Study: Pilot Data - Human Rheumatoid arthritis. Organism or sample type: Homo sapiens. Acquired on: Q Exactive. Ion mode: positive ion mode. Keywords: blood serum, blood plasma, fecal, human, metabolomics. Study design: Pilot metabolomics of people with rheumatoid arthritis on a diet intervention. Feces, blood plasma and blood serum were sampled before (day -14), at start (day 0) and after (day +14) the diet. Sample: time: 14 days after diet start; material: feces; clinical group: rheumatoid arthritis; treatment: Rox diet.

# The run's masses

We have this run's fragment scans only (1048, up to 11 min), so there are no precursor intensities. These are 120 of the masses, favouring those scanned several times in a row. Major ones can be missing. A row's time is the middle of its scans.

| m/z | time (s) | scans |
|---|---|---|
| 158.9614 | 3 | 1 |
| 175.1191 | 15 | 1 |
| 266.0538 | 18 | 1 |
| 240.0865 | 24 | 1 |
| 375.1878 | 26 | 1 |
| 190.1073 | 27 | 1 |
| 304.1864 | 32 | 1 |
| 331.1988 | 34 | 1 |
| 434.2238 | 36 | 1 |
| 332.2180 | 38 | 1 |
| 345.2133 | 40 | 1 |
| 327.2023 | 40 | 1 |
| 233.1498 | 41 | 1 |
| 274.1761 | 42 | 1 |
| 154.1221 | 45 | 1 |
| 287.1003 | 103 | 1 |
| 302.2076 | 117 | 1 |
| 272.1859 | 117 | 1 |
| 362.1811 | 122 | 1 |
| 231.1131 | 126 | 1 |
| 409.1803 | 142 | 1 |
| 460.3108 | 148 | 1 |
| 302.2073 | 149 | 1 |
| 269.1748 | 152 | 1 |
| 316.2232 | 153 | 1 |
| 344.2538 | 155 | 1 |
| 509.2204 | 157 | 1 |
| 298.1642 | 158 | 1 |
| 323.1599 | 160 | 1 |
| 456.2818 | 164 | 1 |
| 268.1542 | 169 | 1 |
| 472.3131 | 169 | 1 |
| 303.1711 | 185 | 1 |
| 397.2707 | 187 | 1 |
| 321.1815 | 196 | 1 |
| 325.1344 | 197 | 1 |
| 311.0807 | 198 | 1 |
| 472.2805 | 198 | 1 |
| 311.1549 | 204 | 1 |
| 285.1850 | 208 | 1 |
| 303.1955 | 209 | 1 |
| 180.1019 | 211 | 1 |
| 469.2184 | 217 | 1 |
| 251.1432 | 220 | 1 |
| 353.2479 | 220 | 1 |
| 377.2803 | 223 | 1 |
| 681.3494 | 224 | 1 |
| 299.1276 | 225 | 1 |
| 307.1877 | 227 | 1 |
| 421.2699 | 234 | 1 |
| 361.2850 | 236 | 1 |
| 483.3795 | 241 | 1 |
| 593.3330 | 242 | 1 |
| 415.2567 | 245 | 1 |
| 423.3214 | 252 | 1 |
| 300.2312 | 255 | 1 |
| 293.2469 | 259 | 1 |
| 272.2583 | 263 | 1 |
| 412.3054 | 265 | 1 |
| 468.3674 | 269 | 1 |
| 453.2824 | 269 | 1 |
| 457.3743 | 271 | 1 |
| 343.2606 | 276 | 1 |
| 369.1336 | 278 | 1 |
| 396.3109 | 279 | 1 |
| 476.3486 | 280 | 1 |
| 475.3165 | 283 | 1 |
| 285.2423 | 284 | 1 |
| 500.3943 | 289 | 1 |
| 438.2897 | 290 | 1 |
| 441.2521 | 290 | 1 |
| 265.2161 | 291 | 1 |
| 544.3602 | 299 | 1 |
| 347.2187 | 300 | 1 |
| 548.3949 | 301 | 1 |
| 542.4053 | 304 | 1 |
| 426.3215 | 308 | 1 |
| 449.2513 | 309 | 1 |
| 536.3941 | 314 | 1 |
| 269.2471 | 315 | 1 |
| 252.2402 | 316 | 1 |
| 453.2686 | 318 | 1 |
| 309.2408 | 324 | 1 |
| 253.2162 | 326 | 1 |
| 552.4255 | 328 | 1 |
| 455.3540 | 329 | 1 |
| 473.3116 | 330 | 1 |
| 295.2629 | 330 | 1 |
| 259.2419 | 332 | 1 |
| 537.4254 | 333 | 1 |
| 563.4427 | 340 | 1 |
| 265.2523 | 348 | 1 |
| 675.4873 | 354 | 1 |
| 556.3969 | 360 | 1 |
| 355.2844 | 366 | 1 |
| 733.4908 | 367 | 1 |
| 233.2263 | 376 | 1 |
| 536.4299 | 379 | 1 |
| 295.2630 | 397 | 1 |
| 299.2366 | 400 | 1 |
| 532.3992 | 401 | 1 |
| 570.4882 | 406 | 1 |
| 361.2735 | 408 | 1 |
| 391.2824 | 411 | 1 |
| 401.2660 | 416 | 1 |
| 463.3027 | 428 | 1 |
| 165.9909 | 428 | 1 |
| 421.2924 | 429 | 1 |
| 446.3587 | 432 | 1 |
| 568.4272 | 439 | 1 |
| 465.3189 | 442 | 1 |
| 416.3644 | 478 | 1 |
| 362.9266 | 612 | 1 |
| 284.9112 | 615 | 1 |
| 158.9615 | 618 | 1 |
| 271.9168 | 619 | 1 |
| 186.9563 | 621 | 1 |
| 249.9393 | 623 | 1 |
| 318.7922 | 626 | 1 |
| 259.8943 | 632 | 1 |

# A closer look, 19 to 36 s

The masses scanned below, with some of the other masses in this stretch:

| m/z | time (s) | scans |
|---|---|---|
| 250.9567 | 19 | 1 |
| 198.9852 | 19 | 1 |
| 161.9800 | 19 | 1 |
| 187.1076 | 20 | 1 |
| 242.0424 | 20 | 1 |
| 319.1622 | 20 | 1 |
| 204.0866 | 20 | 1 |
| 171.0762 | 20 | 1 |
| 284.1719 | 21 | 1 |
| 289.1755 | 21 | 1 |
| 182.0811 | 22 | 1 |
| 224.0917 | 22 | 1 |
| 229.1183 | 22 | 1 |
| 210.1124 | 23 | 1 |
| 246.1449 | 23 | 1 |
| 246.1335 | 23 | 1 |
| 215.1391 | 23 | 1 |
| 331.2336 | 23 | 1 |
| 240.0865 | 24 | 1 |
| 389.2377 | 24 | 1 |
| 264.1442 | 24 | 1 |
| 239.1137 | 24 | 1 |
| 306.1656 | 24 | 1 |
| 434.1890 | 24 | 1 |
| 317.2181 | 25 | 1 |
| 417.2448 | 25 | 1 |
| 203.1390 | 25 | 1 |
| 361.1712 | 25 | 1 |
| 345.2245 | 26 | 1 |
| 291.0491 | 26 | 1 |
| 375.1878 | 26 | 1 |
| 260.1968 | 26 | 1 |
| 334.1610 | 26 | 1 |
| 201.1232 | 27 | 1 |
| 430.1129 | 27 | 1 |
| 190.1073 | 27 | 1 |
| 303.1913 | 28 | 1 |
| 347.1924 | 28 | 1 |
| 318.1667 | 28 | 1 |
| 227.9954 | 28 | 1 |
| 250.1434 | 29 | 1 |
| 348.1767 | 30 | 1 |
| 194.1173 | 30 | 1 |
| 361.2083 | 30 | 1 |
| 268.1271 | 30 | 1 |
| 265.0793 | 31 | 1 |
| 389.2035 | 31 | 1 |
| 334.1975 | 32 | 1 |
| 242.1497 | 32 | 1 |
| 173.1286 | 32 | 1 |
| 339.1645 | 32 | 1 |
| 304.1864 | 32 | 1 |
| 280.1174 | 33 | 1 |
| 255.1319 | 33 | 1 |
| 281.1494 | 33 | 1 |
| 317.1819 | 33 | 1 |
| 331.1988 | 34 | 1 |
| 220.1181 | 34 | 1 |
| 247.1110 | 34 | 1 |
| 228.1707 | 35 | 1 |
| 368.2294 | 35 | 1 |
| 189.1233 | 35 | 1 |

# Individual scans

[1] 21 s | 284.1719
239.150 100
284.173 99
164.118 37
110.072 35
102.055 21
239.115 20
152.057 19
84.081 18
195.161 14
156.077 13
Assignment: Best ion formula, uncertain: C12H22N5O3+.
Fragment ions: 84.081 C5H10N+ | 102.055 C4H8NO2+ | 110.072 C5H8N3+ | 152.057 C5H6N5O+ | 156.077 C6H10N3O2+ | 164.118 C9H14N3+ | 195.161 C10H19N4+ (C2H3NO3 lost) | 239.150 C11H19N4O2+ (CH3NO lost) | 284.173 C12H22N5O3+ (precursor)

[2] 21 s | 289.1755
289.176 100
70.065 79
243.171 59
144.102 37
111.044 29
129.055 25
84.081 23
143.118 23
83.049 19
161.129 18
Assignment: Likely formula C13H24N2O5 ([M+H]+, ion C13H25N2O5+).
Fragment ions: 70.065 C4H8N+ | 83.049 C5H7O+ | 84.081 C5H10N+ | 111.044 C6H7O2+ | 129.055 C6H9O3+ | 143.118 C7H15N2O+ | 144.102 C7H14NO2+ | 161.129 C7H17N2O2+ | 243.171 C12H23N2O3+ (CH2O2 lost) | 289.176 C13H25N2O5+ (precursor)

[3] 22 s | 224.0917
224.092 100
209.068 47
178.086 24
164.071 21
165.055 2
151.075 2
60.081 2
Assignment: Ion formula C11H14NO4+; adduct and structure open.
Fragment ions: 60.081 C3H10N+ | 151.075 C9H11O2+ (C2H3NO2 lost) | 164.071 C9H10NO2+ (C2H4O2 lost) | 165.055 C9H9O3+ (C2H5NO lost) | 178.086 C10H12NO2+ (CH2O2 lost) | 209.068 C10H11NO4+• | 224.092 C11H14NO4+ (precursor)

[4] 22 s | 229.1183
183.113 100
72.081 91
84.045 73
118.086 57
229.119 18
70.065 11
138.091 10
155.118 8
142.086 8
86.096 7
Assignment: Ion formula C10H17N2O4+; adduct and structure open. Likely class: Carboxylic acids and derivatives.
Fragment ions: 70.065 C4H8N+ | 72.081 C4H10N+ | 84.045 C4H6NO+ | 86.096 C5H12N+ | 118.086 C5H12NO2+ | 138.091 C8H12NO+ (C2H5NO3 lost) | 142.086 C7H12NO2+ (C3H5NO2 lost) | 155.118 C8H15N2O+ (C2H2O3 lost) | 183.113 C9H15N2O2+ (CH2O2 lost) | 229.119 C10H17N2O4+ (precursor)

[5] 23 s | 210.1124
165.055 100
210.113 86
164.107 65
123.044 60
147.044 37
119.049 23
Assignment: Likely formula C11H15NO3 ([M+H]+, ion C11H16NO3+). Likely class: Carboxylic acids and derivatives.
Fragment ions: 119.049 C8H7O+ (C3H9NO2 lost) | 123.044 C7H7O2+ (C4H9NO lost) | 147.044 C9H7O2+ | 164.107 C10H14NO+ (CH2O2 lost) | 165.055 C9H9O3+ (C2H7N lost) | 210.113 C11H16NO3+ (precursor)
Chance of each structure for C11H15NO3 [M+H]+: CN(C)C(Cc1ccc(O)cc1)C(=O)O: 0.12 | other: 0.88

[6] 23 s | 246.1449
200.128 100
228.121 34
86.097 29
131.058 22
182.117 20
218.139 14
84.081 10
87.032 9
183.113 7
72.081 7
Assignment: Likely formula C10H19N3O4 ([M+H]+, ion C10H20N3O4+).

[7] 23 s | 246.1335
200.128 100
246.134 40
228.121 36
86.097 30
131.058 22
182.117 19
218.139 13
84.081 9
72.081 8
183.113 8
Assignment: Ion formula C11H20NO5+; adduct and structure open. Likely class: Carboxylic acids and derivatives.
Fragment ions: 72.081 C4H10N+ | 84.081 C5H10N+ | 86.097 C5H12N+ | 182.117 C10H16NO2+ (CH2O2 + H2O lost) | 200.128 C10H18NO3+ (CH2O2 lost) | 218.139 C10H20NO4+ (CO lost) | 246.134 C11H20NO5+ (precursor)

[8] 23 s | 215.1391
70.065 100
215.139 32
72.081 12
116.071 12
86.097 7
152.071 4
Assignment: Tentative: H-Pro-Val-OH (C10H18N2O3, [M+H]+), CC(C)C(NC(=O)C1CCCN1)C(=O)O, or a close isomer. Class: Carboxylic acids and derivatives.
Fragment ions: 70.065 C4H8N+ | 72.081 C4H10N+ | 86.097 C5H12N+ | 116.071 C5H10NO2+ (C5H9NO lost) | 215.139 C10H19N2O3+ (precursor)

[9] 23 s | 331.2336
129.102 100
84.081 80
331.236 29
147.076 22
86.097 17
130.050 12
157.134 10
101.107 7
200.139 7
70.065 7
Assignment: Tentatively Lys-Ala-Leu, CC(C)CC(NC(=O)C(C)NC(=O)C(N)CCCCN)C(=O)O or a related isomer (C15H30N4O4, [M+H]+). Likely class: Polypeptides.
Fragment ions: 70.065 C4H8N+ | 84.081 C5H10N+ | 86.097 C5H12N+ | 101.107 C5H13N2+ | 129.102 C6H13N2O+ | 130.050 C5H8NO3+ | 147.076 C5H11N2O3+ | 157.134 C8H17N2O+ | 200.139 C9H18N3O2+ | 331.236 C15H31N4O4+ (precursor)

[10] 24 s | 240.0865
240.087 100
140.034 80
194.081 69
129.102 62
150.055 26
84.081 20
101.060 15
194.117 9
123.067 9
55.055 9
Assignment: Likely formula C11H13NO5 ([M+H]+, ion C11H14NO5+).
Fragment ions: 55.055 C4H7+ | 84.081 C5H10N+ | 101.060 C5H9O2+ | 123.067 C7H9NO+• | 140.034 C6H6NO3+ | 150.055 C8H8NO2+ (C3H6O3 lost) | 194.081 C10H12NO3+ (CH2O2 lost) | 240.087 C11H14NO5+ (precursor)

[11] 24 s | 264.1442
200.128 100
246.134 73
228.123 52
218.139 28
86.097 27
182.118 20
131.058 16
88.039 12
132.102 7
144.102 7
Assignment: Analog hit: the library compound | CC(C)CC(NC(C=O)C(O)C(O)C(O)CO)C(=O)O | [M+H]+ | delta -30.0106 | -CH2O. So [M+H]+ of C11H21NO6. The link is tentative.
Fragment ions: 86.097 C5H12N+ | 88.039 C3H6NO2+ | 132.102 C6H14NO2+ | 144.102 C7H14NO2+ | 182.118 C10H16NO2+ | 200.128 C10H18NO3+ (CH2O2 + H2O lost) | 218.139 C10H20NO4+ (CH2O2 lost) | 228.123 C11H18NO4+ (2 H2O lost) | 246.134 C11H20NO5+ (H2O lost)

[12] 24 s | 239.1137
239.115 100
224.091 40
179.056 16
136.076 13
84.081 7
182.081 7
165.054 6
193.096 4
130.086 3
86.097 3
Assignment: Ion formula C10H15N4O3+; adduct and structure open.
Fragment ions: 84.081 C5H10N+ | 86.097 C5H12N+ | 130.086 C6H12NO2+ | 136.076 C8H10NO+ | 179.056 C7H7N4O2+ (C3H8O lost) | 182.081 C9H12NO3+ (CH3N3 lost) | 224.091 C9H12N4O3+• | 239.115 C10H15N4O3+ (precursor)

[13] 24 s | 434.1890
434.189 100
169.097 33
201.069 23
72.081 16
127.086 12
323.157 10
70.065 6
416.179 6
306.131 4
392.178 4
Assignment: Likely formula C17H31N5O4S2 ([M+H]+, ion C17H32N5O4S2+). Likely class: Carboxylic acids and derivatives.
Fragment ions: 70.065 C4H8N+ | 72.081 C4H10N+ | 127.086 C6H11N2O+ | 169.097 C8H13N2O2+ | 306.131 C12H24N3O2S2+ | 323.157 C12H27N4O2S2+ | 392.178 C15H30N5O3S2+ (C2H2O lost) | 416.179 C17H30N5O3S2+ (H2O lost) | 434.189 C17H32N5O4S2+ (precursor)

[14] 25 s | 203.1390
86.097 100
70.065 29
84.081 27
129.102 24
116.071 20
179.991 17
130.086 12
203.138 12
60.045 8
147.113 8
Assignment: Ion formula C9H19N2O3+; adduct and structure open. Likely class: Carboxylic acids and derivatives.
Fragment ions: 60.045 C2H6NO+ | 70.065 C4H8N+ | 84.081 C5H10N+ | 86.097 C5H12N+ | 116.071 C5H10NO2+ (C4H9NO lost) | 129.102 C6H13N2O+ (C3H6O2 lost) | 130.086 C6H12NO2+ (C3H7NO lost) | 147.113 C6H15N2O2+ (C3H4O lost) | 203.138 C9H19N2O3+ (precursor)

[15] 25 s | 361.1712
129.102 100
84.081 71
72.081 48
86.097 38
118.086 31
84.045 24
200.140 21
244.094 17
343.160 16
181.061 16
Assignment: Likely formula C14H24N4O7 ([M+H]+, ion C14H25N4O7+).
Fragment ions: 72.081 C4H10N+ | 84.045 C4H6NO+ | 84.081 C5H10N+ | 86.097 C5H12N+ | 118.086 C5H12NO2+ | 129.102 C6H13N2O+ | 181.061 C8H9N2O3+ | 200.140 C9H18N3O2+ | 244.094 C9H14N3O5+ | 343.160 C14H23N4O6+ (H2O lost)

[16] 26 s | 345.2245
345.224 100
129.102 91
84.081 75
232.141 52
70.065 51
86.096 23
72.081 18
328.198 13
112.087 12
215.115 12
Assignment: Likely formula C14H28N6O4 ([M+H]+, ion C14H29N6O4+).
Fragment ions: 70.065 C4H8N+ | 72.081 C4H10N+ | 84.081 C5H10N+ | 86.096 C5H12N+ | 112.087 C5H10N3+ | 129.102 C6H13N2O+ | 232.141 C8H18N5O3+ | 328.198 C14H26N5O4+ (NH3 lost) | 345.224 C14H29N6O4+ (precursor)
Chance of each structure for C14H28N6O4 [M+H]+: Gly-Arg-Leu, CC(C)CC(NC(=O)C(CCCN=C(N)N)NC(=O)CN)C(=O)O: 0.07 | Gly-Arg-Ile, CCC(C)C(NC(=O)C(CCCN=C(N)N)NC(=O)CN)C(=O)O: 0.05 | other: 0.88

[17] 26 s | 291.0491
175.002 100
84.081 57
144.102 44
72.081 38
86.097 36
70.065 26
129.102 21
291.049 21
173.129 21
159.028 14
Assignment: Low-mass fragments fit 86.097 C5H12N+, 84.081 C5H10N+, 72.081 C4H10N+, 70.065 C4H8N+. Possible markers: 86.097 (leucine or isoleucine immonium), 84.081 (lysine or pipecolate immonium), 70.065 (proline immonium). No confident formula. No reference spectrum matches.

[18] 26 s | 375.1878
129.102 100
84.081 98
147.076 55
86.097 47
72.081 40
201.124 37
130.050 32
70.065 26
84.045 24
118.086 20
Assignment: Tentatively Asp-Leu-Gln, CC(C)CC(NC(=O)C(N)CC(=O)O)C(=O)NC(CCC(N)=O)C(=O)O or a related isomer (C15H26N4O7, [M+H]+).
Fragment ions: 70.065 C4H8N+ | 72.081 C4H10N+ | 84.045 C4H6NO+ | 84.081 C5H10N+ | 86.097 C5H12N+ | 118.086 C5H12NO2+ | 129.102 C6H13N2O+ | 130.050 C5H8NO3+ | 147.076 C5H11N2O3+ | 201.124 C9H17N2O3+

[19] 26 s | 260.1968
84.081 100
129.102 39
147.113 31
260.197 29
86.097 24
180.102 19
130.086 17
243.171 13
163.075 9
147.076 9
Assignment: Tentatively H-Lys-Leu-OH, CC(C)CC(NC(=O)C(N)CCCCN)C(=O)O or a related isomer (C12H25N3O3, [M+H]+). Likely class: Carboxylic acids and derivatives.
Fragment ions: 84.081 C5H10N+ | 86.097 C5H12N+ | 129.102 C6H13N2O+ | 130.086 C6H12NO2+ | 147.076 C5H11N2O3+ | 147.113 C6H15N2O2+ | 243.171 C12H23N2O3+ (NH3 lost) | 260.197 C12H26N3O3+ (precursor)

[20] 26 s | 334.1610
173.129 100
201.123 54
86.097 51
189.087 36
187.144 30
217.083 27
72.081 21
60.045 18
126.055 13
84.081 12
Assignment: Likely formula C13H23N3O7 ([M+H]+, ion C13H24N3O7+). Likely class: Polypeptides.
Fragment ions: 60.045 C2H6NO+ | 72.081 C4H10N+ | 84.081 C5H10N+ | 86.097 C5H12N+ | 126.055 C6H8NO2+ | 173.129 C8H17N2O2+ | 187.144 C9H19N2O2+ | 189.087 C7H13N2O4+ | 201.123 C9H17N2O3+ | 217.083 C8H13N2O5+
Chance of each structure for C13H23N3O7 [M+H]+: Ser-Leu-Asp, CC(C)CC(NC(=O)C(N)CO)C(=O)NC(CC(=O)O)C(=O)O: 0.11 | Ser-Ile-Asp, CCC(C)C(NC(=O)C(N)CO)C(=O)NC(CC(=O)O)C(=O)O: 0.03 | other: 0.86

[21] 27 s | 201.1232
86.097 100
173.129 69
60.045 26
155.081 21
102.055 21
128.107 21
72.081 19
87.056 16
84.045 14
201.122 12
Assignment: Ion formula C9H17N2O3+; adduct and structure open. Likely class: Carboxylic acids and derivatives.
Fragment ions: 60.045 C2H6NO+ | 72.081 C4H10N+ | 84.045 C4H6NO+ | 86.097 C5H12N+ | 87.056 C3H7N2O+ | 102.055 C4H8NO2+ (C5H9NO lost) | 128.107 C7H14NO+ (C2H3NO2 lost) | 155.081 C7H11N2O2+ (C2H6O lost) | 173.129 C8H17N2O2+ (CO lost) | 201.122 C9H17N2O3+ (precursor)

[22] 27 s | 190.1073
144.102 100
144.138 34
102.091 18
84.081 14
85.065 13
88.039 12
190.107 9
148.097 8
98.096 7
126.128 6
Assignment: Ion formula C8H16NO4+; adduct and structure open.
Fragment ions: 84.081 C5H10N+ | 85.065 C5H9O+ | 88.039 C3H6NO2+ | 98.096 C6H12N+ (C2H4O4 lost) | 102.091 C5H12NO+ (C3H4O3 lost) | 144.102 C7H14NO2+ (CH2O2 lost) | 148.097 C6H14NO3+ (C2H2O lost) | 190.107 C8H16NO4+ (precursor)

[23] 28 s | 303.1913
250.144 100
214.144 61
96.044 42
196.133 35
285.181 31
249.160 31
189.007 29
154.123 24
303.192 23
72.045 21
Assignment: Ion formula C14H27N2O5+; adduct and structure open.
Fragment ions: 72.045 C3H6NO+ | 96.044 C5H6NO+ | 154.123 C9H16NO+ | 196.133 C11H18NO2+ | 214.144 C11H20NO3+ (C3H7NO2 lost) | 249.160 C14H21N2O2+ (3 H2O lost) | 250.144 C14H20NO3+ (2 H2O + NH3 lost) | 285.181 C14H25N2O4+ (H2O lost) | 303.192 C14H27N2O5+ (precursor)

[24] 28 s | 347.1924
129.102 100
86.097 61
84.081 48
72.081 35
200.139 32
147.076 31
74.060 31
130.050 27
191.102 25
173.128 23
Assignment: Likely formula C14H26N4O6 ([M+H]+, ion C14H27N4O6+). Likely class: Polypeptides.
Fragment ions: 72.081 C4H10N+ | 74.060 C3H8NO+ | 84.081 C5H10N+ | 86.097 C5H12N+ | 129.102 C6H13N2O+ | 130.050 C5H8NO3+ | 147.076 C5H11N2O3+ | 173.128 C8H17N2O2+ | 191.102 C7H15N2O4+ | 200.139 C9H18N3O2+

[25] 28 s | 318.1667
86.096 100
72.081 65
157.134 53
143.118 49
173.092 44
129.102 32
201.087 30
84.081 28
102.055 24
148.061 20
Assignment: Likely formula C13H23N3O6 ([M+H]+, ion C13H24N3O6+).
Fragment ions: 72.081 C4H10N+ | 84.081 C5H10N+ | 86.096 C5H12N+ | 102.055 C4H8NO2+ | 129.102 C6H13N2O+ | 143.118 C7H15N2O+ | 148.061 C5H10NO4+ | 157.134 C8H17N2O+ | 173.092 C7H13N2O3+ | 201.087 C8H13N2O4+

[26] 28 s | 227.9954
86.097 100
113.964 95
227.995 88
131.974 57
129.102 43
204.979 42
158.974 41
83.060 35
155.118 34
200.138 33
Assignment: Reads as iron adduct ion (FeC7H10NO4+).

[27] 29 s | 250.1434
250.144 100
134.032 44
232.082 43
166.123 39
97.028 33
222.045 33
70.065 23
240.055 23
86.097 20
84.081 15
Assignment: Best ion formula, uncertain: C14H20NO3+. This scan alone may not settle the call.

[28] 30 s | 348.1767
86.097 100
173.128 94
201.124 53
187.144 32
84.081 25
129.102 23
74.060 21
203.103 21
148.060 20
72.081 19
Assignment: Likely formula C14H25N3O7 ([M+H]+, ion C14H26N3O7+). Likely class: Polypeptides.
Fragment ions: 72.081 C4H10N+ | 74.060 C3H8NO+ | 84.081 C5H10N+ | 86.097 C5H12N+ | 129.102 C6H13N2O+ | 148.060 C5H10NO4+ | 173.128 C8H17N2O2+ | 187.144 C9H19N2O2+ | 201.124 C9H17N2O3+ | 203.103 C8H15N2O4+
Chance of each structure for C14H25N3O7 [M+H]+: Leu-Ser-Glu, CC(C)CC(N)C(=O)NC(CO)C(=O)NC(CCC(=O)O)C(=O)O: 0.17 | other: 0.83

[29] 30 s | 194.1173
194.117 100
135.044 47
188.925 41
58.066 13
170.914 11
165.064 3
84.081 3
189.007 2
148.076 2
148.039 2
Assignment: Tentatively (4-carboxyphenyl)methyl-trimethylazanium, C[N+](C)(C)Cc1ccc(C(=O)O)cc1 or a related isomer (C11H16NO2, [M]+).
Fragment ions: 58.066 C3H8N+ | 84.081 C5H10N+ | 135.044 C8H7O2+ (C3H9N lost) | 148.076 C9H10NO+ (C2H6O lost) | 194.117 C11H16NO2+ (precursor)
Chance of each structure for C11H16NO2 [M]+: (4-carboxyphenyl)methyl-trimethylazanium, C[N+](C)(C)Cc1ccc(C(=O)O)cc1: 0.39 | (3-carboxyphenyl)methyl-trimethylazanium, C[N+](C)(C)Cc1cccc(C(=O)O)c1: 0.03 | other: 0.58

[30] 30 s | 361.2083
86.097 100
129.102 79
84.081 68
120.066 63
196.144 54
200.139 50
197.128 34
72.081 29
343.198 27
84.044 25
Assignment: Tentatively Gln-Leu-Thr, CC(C)CC(NC(=O)C(N)CCC(N)=O)C(=O)NC(C(=O)O)C(C)O or a related isomer (C15H28N4O6, [M+H]+).
Fragment ions: 72.081 C4H10N+ | 84.044 C4H6NO+ | 84.081 C5H10N+ | 86.097 C5H12N+ | 120.066 C4H10NO3+ | 129.102 C6H13N2O+ | 196.144 C10H18N3O+ | 197.128 C10H17N2O2+ | 200.139 C9H18N3O2+ | 343.198 C15H27N4O5+ (H2O lost)

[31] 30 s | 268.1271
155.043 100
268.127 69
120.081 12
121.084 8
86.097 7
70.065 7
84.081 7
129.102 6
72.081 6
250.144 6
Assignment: Likely formula C10H19N3O4 ([M+Na]+, ion C10H19N3NaO4+). Likely class: Carboxylic acids and derivatives.
Fragment ions: 70.065 C4H8N+ | 72.081 C4H10N+ | 84.081 C5H10N+ | 86.097 C5H12N+ | 120.081 C8H10N+ | 129.102 C6H13N2O+ | 155.043 C4H8N2NaO3+ | 268.127 C10H19N3NaO4+ (precursor)
Chance of each structure for C10H19N3O4 [M+Na]+: Ile-Asn, CCC(C)C(N)C(=O)NC(CC(N)=O)C(=O)O: 0.09 | leucylasparagine, CC(C)CC(N)C(=O)NC(CC(N)=O)C(=O)O: 0.05 | other: 0.86

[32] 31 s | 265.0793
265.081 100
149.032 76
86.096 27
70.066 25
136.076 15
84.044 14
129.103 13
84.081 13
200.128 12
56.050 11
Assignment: [M+Na]+ of C10H14N2O5; best candidate, uncertain: Thymidine, Cc1cn(C2CC(O)C(CO)O2)c(=O)[nH]c1=O. Likely class: Pyrimidine nucleosides. This scan alone may not settle the call.
Fragment ions: 56.050 C3H6N+ | 70.066 C4H8N+ | 84.044 C4H6NO+ | 84.081 C5H10N+ | 86.096 C5H12N+ | 129.103 C6H13N2O+ | 136.076 C8H10NO+ | 149.032 C5H6N2NaO2+ | 265.081 C10H14N2NaO5+ (precursor)
Chance of each structure for C10H14N2O5 [M+Na]+: Thymidine, Cc1cn(C2CC(O)C(CO)O2)c(=O)[nH]c1=O: 0.63 | Cc1cn(C2OCC(O)C2CO)c(=O)nc1O: 0.04 | other: 0.33

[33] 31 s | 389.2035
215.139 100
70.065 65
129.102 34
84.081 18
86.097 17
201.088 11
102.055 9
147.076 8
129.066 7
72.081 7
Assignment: Likely formula C16H28N4O7 ([M+H]+, ion C16H29N4O7+).
Fragment ions: 70.065 C4H8N+ | 72.081 C4H10N+ | 84.081 C5H10N+ | 86.097 C5H12N+ | 102.055 C4H8NO2+ | 129.066 C5H9N2O2+ | 129.102 C6H13N2O+ | 147.076 C5H11N2O3+ | 201.088 C8H13N2O4+ | 215.139 C10H19N2O3+

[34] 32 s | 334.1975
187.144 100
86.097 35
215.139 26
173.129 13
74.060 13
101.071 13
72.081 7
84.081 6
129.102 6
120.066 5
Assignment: Likely formula C14H27N3O6 ([M+H]+, ion C14H28N3O6+). Likely class: Polypeptides.
Fragment ions: 72.081 C4H10N+ | 74.060 C3H8NO+ | 84.081 C5H10N+ | 86.097 C5H12N+ | 101.071 C4H9N2O+ | 120.066 C4H10NO3+ | 129.102 C6H13N2O+ | 173.129 C8H17N2O2+ | 187.144 C9H19N2O2+ | 215.139 C10H19N2O3+
Chance of each structure for C14H27N3O6 [M+H]+: Thr-Leu-Thr, CC(C)CC(NC(=O)C(N)C(C)O)C(=O)NC(C(=O)O)C(C)O: 0.19 | Thr-Ile-Thr, CCC(C)C(NC(=O)C(N)C(C)O)C(=O)NC(C(=O)O)C(C)O: 0.11 | other: 0.70

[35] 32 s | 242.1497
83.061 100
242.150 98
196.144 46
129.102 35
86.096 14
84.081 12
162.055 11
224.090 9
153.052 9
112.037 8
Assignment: Ion formula C11H20N3O3+; adduct and structure open. Likely class: Carboxylic acids and derivatives.
Fragment ions: 83.061 C4H7N2+ | 84.081 C5H10N+ | 86.096 C5H12N+ | 129.102 C6H13N2O+ | 196.144 C10H18N3O+ (CH2O2 lost) | 242.150 C11H20N3O3+ (precursor)

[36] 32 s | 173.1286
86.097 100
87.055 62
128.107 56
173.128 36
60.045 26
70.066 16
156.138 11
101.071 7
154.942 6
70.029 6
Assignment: Ion formula C8H17N2O2+; adduct and structure open. Likely class: Carboxylic acids and derivatives.
Fragment ions: 60.045 C2H6NO+ | 70.029 C3H4NO+ | 70.066 C4H8N+ | 86.097 C5H12N+ (C3H5NO2 lost) | 87.055 C3H7N2O+ (C5H10O lost) | 101.071 C4H9N2O+ (C4H8O lost) | 128.107 C7H14NO+ (CH3NO lost) | 173.128 C8H17N2O2+ (precursor)

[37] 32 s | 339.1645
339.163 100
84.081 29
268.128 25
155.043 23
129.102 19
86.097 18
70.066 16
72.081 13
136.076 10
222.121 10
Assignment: Best ion formula, uncertain: C13H24N4NaO5+.
Fragment ions: 70.066 C4H8N+ | 72.081 C4H10N+ | 84.081 C5H10N+ | 86.097 C5H12N+ | 129.102 C6H13N2O+ | 136.076 C8H10NO+ | 155.043 C4H8N2NaO3+ | 222.121 C9H17N3NaO2+ | 268.128 C10H19N3NaO4+ (C3H5NO lost) | 339.163 C13H24N4NaO5+ (precursor)

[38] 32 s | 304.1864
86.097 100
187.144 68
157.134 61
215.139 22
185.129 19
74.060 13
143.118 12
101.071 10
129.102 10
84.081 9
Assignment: Likely formula C13H25N3O5 ([M+H]+, ion C13H26N3O5+). Likely class: Polypeptides.
Fragment ions: 74.060 C3H8NO+ | 84.081 C5H10N+ | 86.097 C5H12N+ | 101.071 C4H9N2O+ | 129.102 C6H13N2O+ | 143.118 C7H15N2O+ | 157.134 C8H17N2O+ | 185.129 C9H17N2O2+ | 187.144 C9H19N2O2+ | 215.139 C10H19N2O3+ (C3H7NO2 lost)
Chance of each structure for C13H25N3O5 [M+H]+: Leu-Ala-Thr, CC(C)CC(N)C(=O)NC(C)C(=O)NC(C(=O)O)C(C)O: 0.11 | other: 0.89

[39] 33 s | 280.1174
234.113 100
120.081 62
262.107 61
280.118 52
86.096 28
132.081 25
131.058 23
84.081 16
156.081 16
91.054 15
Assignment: Ion formula C14H18NO5+; adduct and structure open. Likely class: Carboxylic acids and derivatives.
Fragment ions: 84.081 C5H10N+ | 86.096 C5H12N+ | 91.054 C7H7+ | 120.081 C8H10N+ | 132.081 C9H10N+ | 156.081 C11H10N+ | 234.113 C13H16NO3+ (CH2O2 lost) | 262.107 C14H16NO4+ (H2O lost) | 280.118 C14H18NO5+ (precursor)
Chance of each structure for C14H19NO6 [M+H-H2O]+: O=C(O)C(Cc1ccccc1)NCC(=O)C(O)C(O)CO: 0.27 | O=C(O)C(Cc1ccccc1)NCC1(O)OCC(O)C1O: 0.11 | other: 0.62

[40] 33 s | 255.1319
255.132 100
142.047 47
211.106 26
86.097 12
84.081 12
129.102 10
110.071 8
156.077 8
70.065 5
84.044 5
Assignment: Likely formula C10H20N2O4 ([M+Na]+, ion C10H20N2NaO4+). Likely class: Carboxylic acids and derivatives.
Fragment ions: 70.065 C4H8N+ | 84.044 C4H6NO+ | 84.081 C5H10N+ | 86.097 C5H12N+ | 129.102 C6H13N2O+ | 142.047 C4H9NNaO3+ | 211.106 C8H16N2NaO3+ (C2H4O lost) | 255.132 C10H20N2NaO4+ (precursor)
Chance of each structure for C10H20N2O4 [M+Na]+: Thr-Ile, CCC(C)C(NC(=O)C(N)C(C)O)C(=O)O: 0.20 | Threonylleucine, CC(C)CC(NC(=O)C(N)C(C)O)C(=O)O: 0.10 | Ile-Thr, CCC(C)C(N)C(=O)NC(C(=O)O)C(C)O: 0.04 | other: 0.66

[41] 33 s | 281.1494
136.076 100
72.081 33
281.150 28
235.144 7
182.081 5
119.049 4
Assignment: Tentatively Val-Tyr, CC(C)C(N)C(=O)NC(Cc1ccc(O)cc1)C(=O)O or a related isomer (C14H20N2O4, [M+H]+). Likely class: Carboxylic acids and derivatives.
Fragment ions: 72.081 C4H10N+ | 119.049 C8H7O+ | 136.076 C8H10NO+ | 182.081 C9H12NO3+ (C5H9NO lost) | 235.144 C13H19N2O2+ (CH2O2 lost) | 281.150 C14H21N2O4+ (precursor)
Chance of each structure for C14H20N2O4 [M+H]+: Val-Tyr, CC(C)C(N)C(=O)NC(Cc1ccc(O)cc1)C(=O)O: 0.22 | Tyrosyl-Valine, CC(C)C(NC(=O)C(N)Cc1ccc(O)cc1)C(=O)O: 0.05 | other: 0.73

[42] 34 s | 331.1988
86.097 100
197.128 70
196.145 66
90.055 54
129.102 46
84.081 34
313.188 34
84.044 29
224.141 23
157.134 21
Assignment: Likely formula C14H26N4O5 ([M+H]+, ion C14H27N4O5+).
Fragment ions: 84.044 C4H6NO+ | 84.081 C5H10N+ | 86.097 C5H12N+ | 90.055 C3H8NO2+ | 129.102 C6H13N2O+ | 157.134 C8H17N2O+ | 196.145 C10H18N3O+ | 197.128 C10H17N2O2+ | 313.188 C14H25N4O4+ (H2O lost)

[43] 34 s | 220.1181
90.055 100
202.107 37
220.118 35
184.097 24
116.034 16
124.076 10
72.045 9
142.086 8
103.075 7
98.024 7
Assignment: Putatively pantothenic acid (C9H17NO5, [M+H]+): CC(C)(CO)C(O)C(=O)NCCC(=O)O. (Organic oxygen compounds > Organooxygen compounds).
Fragment ions: 72.045 C3H6NO+ | 90.055 C3H8NO2+ | 98.024 C4H4NO2+ | 103.075 C5H11O2+ from *C(O)C(C)(C)CO | 116.034 C4H6NO3+ from *C(=O)NCCC(=O)O | 124.076 C7H10NO+ | 142.086 C7H12NO2+ (C2H6O3 lost) | 184.097 C9H14NO3+ (2 H2O lost) | 202.107 C9H16NO4+ (H2O lost) | 220.118 C9H18NO5+ (precursor)

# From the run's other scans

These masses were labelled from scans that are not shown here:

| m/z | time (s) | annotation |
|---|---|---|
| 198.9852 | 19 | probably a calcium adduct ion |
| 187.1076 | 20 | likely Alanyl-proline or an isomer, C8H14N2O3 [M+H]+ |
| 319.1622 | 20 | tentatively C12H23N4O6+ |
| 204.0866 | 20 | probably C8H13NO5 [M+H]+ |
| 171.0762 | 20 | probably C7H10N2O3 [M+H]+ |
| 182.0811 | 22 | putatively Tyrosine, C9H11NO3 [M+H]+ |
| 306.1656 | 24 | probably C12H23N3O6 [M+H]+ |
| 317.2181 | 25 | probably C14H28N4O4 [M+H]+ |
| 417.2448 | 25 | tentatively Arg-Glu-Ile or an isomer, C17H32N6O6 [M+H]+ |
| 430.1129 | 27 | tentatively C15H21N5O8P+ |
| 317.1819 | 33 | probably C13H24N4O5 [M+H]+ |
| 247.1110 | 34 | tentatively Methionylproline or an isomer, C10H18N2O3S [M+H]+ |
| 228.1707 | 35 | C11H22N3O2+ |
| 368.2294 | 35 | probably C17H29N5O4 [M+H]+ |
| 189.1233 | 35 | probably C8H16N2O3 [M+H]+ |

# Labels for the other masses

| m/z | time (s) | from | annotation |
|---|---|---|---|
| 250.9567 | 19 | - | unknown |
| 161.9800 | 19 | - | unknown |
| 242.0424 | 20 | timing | probably [M+K]+ of the molecule that gives 204.0866 (C8H13NO5) |
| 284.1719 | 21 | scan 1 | tentatively C12H22N5O3+ |
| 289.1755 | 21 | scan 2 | probably C13H24N2O5 [M+H]+ |
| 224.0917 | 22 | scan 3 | C11H14NO4+ |
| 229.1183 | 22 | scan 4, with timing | probably [M+H-NH3]+ of the molecule that gives 246.1449 (C10H19N3O4) |
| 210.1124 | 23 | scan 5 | probably C11H15NO3 [M+H]+ |
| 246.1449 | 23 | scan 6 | probably C10H19N3O4 [M+H]+ |
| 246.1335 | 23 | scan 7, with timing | probably [M+H-H2O]+ of the molecule that gives 264.1442 (C11H21NO6) |
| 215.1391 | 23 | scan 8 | tentatively H-Pro-Val-OH or an isomer, C10H18N2O3 [M+H]+ |
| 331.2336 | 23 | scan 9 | tentatively Lys-Ala-Leu or an isomer, C15H30N4O4 [M+H]+ |
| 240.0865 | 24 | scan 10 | probably C11H13NO5 [M+H]+ |
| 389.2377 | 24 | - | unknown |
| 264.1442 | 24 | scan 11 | probably C11H21NO6 [M+H]+ |
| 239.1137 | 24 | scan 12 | C10H15N4O3+ |
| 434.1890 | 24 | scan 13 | probably C17H31N5O4S2 [M+H]+ |
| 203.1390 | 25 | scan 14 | C9H19N2O3+ |
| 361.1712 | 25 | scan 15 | probably C14H24N4O7 [M+H]+ |
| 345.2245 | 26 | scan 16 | probably C14H28N6O4 [M+H]+ |
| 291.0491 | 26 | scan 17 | unknown |
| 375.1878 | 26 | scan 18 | tentatively Asp-Leu-Gln or an isomer, C15H26N4O7 [M+H]+ |
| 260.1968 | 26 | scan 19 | tentatively H-Lys-Leu-OH or an isomer, C12H25N3O3 [M+H]+ |
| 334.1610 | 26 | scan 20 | probably C13H23N3O7 [M+H]+ |
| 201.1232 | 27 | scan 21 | C9H17N2O3+ |
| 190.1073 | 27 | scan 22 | C8H16NO4+ |
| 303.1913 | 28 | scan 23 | C14H27N2O5+ |
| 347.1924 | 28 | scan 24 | probably C14H26N4O6 [M+H]+ |
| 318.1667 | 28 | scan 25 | probably C13H23N3O6 [M+H]+ |
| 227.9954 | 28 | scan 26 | probably an iron adduct ion |
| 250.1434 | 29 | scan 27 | tentatively C14H20NO3+ |
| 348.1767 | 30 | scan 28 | probably C14H25N3O7 [M+H]+ |
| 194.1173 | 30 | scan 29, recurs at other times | tentatively (4-carboxyphenyl)methyl-trimethylazanium or an isomer, C11H16NO2 [M]+, usually a lab contaminant (perhaps background, or a peak's tail) |
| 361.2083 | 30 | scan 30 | tentatively Gln-Leu-Thr or an isomer, C15H28N4O6 [M+H]+ |
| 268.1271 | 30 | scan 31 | probably C10H19N3O4 [M+Na]+ |
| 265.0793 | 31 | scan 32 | tentatively Thymidine, C10H14N2O5 [M+Na]+ |
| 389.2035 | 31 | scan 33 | probably C16H28N4O7 [M+H]+ |
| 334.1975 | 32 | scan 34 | probably C14H27N3O6 [M+H]+ |
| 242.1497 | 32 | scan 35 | C11H20N3O3+ |
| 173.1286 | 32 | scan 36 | C8H17N2O2+ |
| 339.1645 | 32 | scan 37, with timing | probably [M+Na]+ of the molecule that gives 317.1819 (C13H24N4O5) |
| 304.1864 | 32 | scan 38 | probably C13H25N3O5 [M+H]+ |
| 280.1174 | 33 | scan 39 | C14H18NO5+ |
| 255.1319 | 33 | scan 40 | probably C10H20N2O4 [M+Na]+ |
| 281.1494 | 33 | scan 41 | tentatively Val-Tyr or an isomer, C14H20N2O4 [M+H]+ |
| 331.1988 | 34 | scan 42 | probably C14H26N4O5 [M+H]+ |
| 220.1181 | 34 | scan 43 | putatively pantothenic acid, C9H17NO5 [M+H]+ |

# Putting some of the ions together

- At 20 s, 2 masses probably come from one molecule, C8H13NO5: 204.0866 [M+H]+ and 242.0424 [M+K]+.
- At 23 s, 2 masses probably come from one molecule, C10H19N3O4: 246.1449 [M+H]+ and 229.1183 [M+H-NH3]+.
- At 24 s, 2 masses probably come from one molecule, C11H21NO6: 264.1442 [M+H]+ and 246.1335 [M+H-H2O]+.
- At 33 s, 2 masses probably come from one molecule, C13H24N4O5: 317.1819 [M+H]+ and 339.1645 [M+Na]+.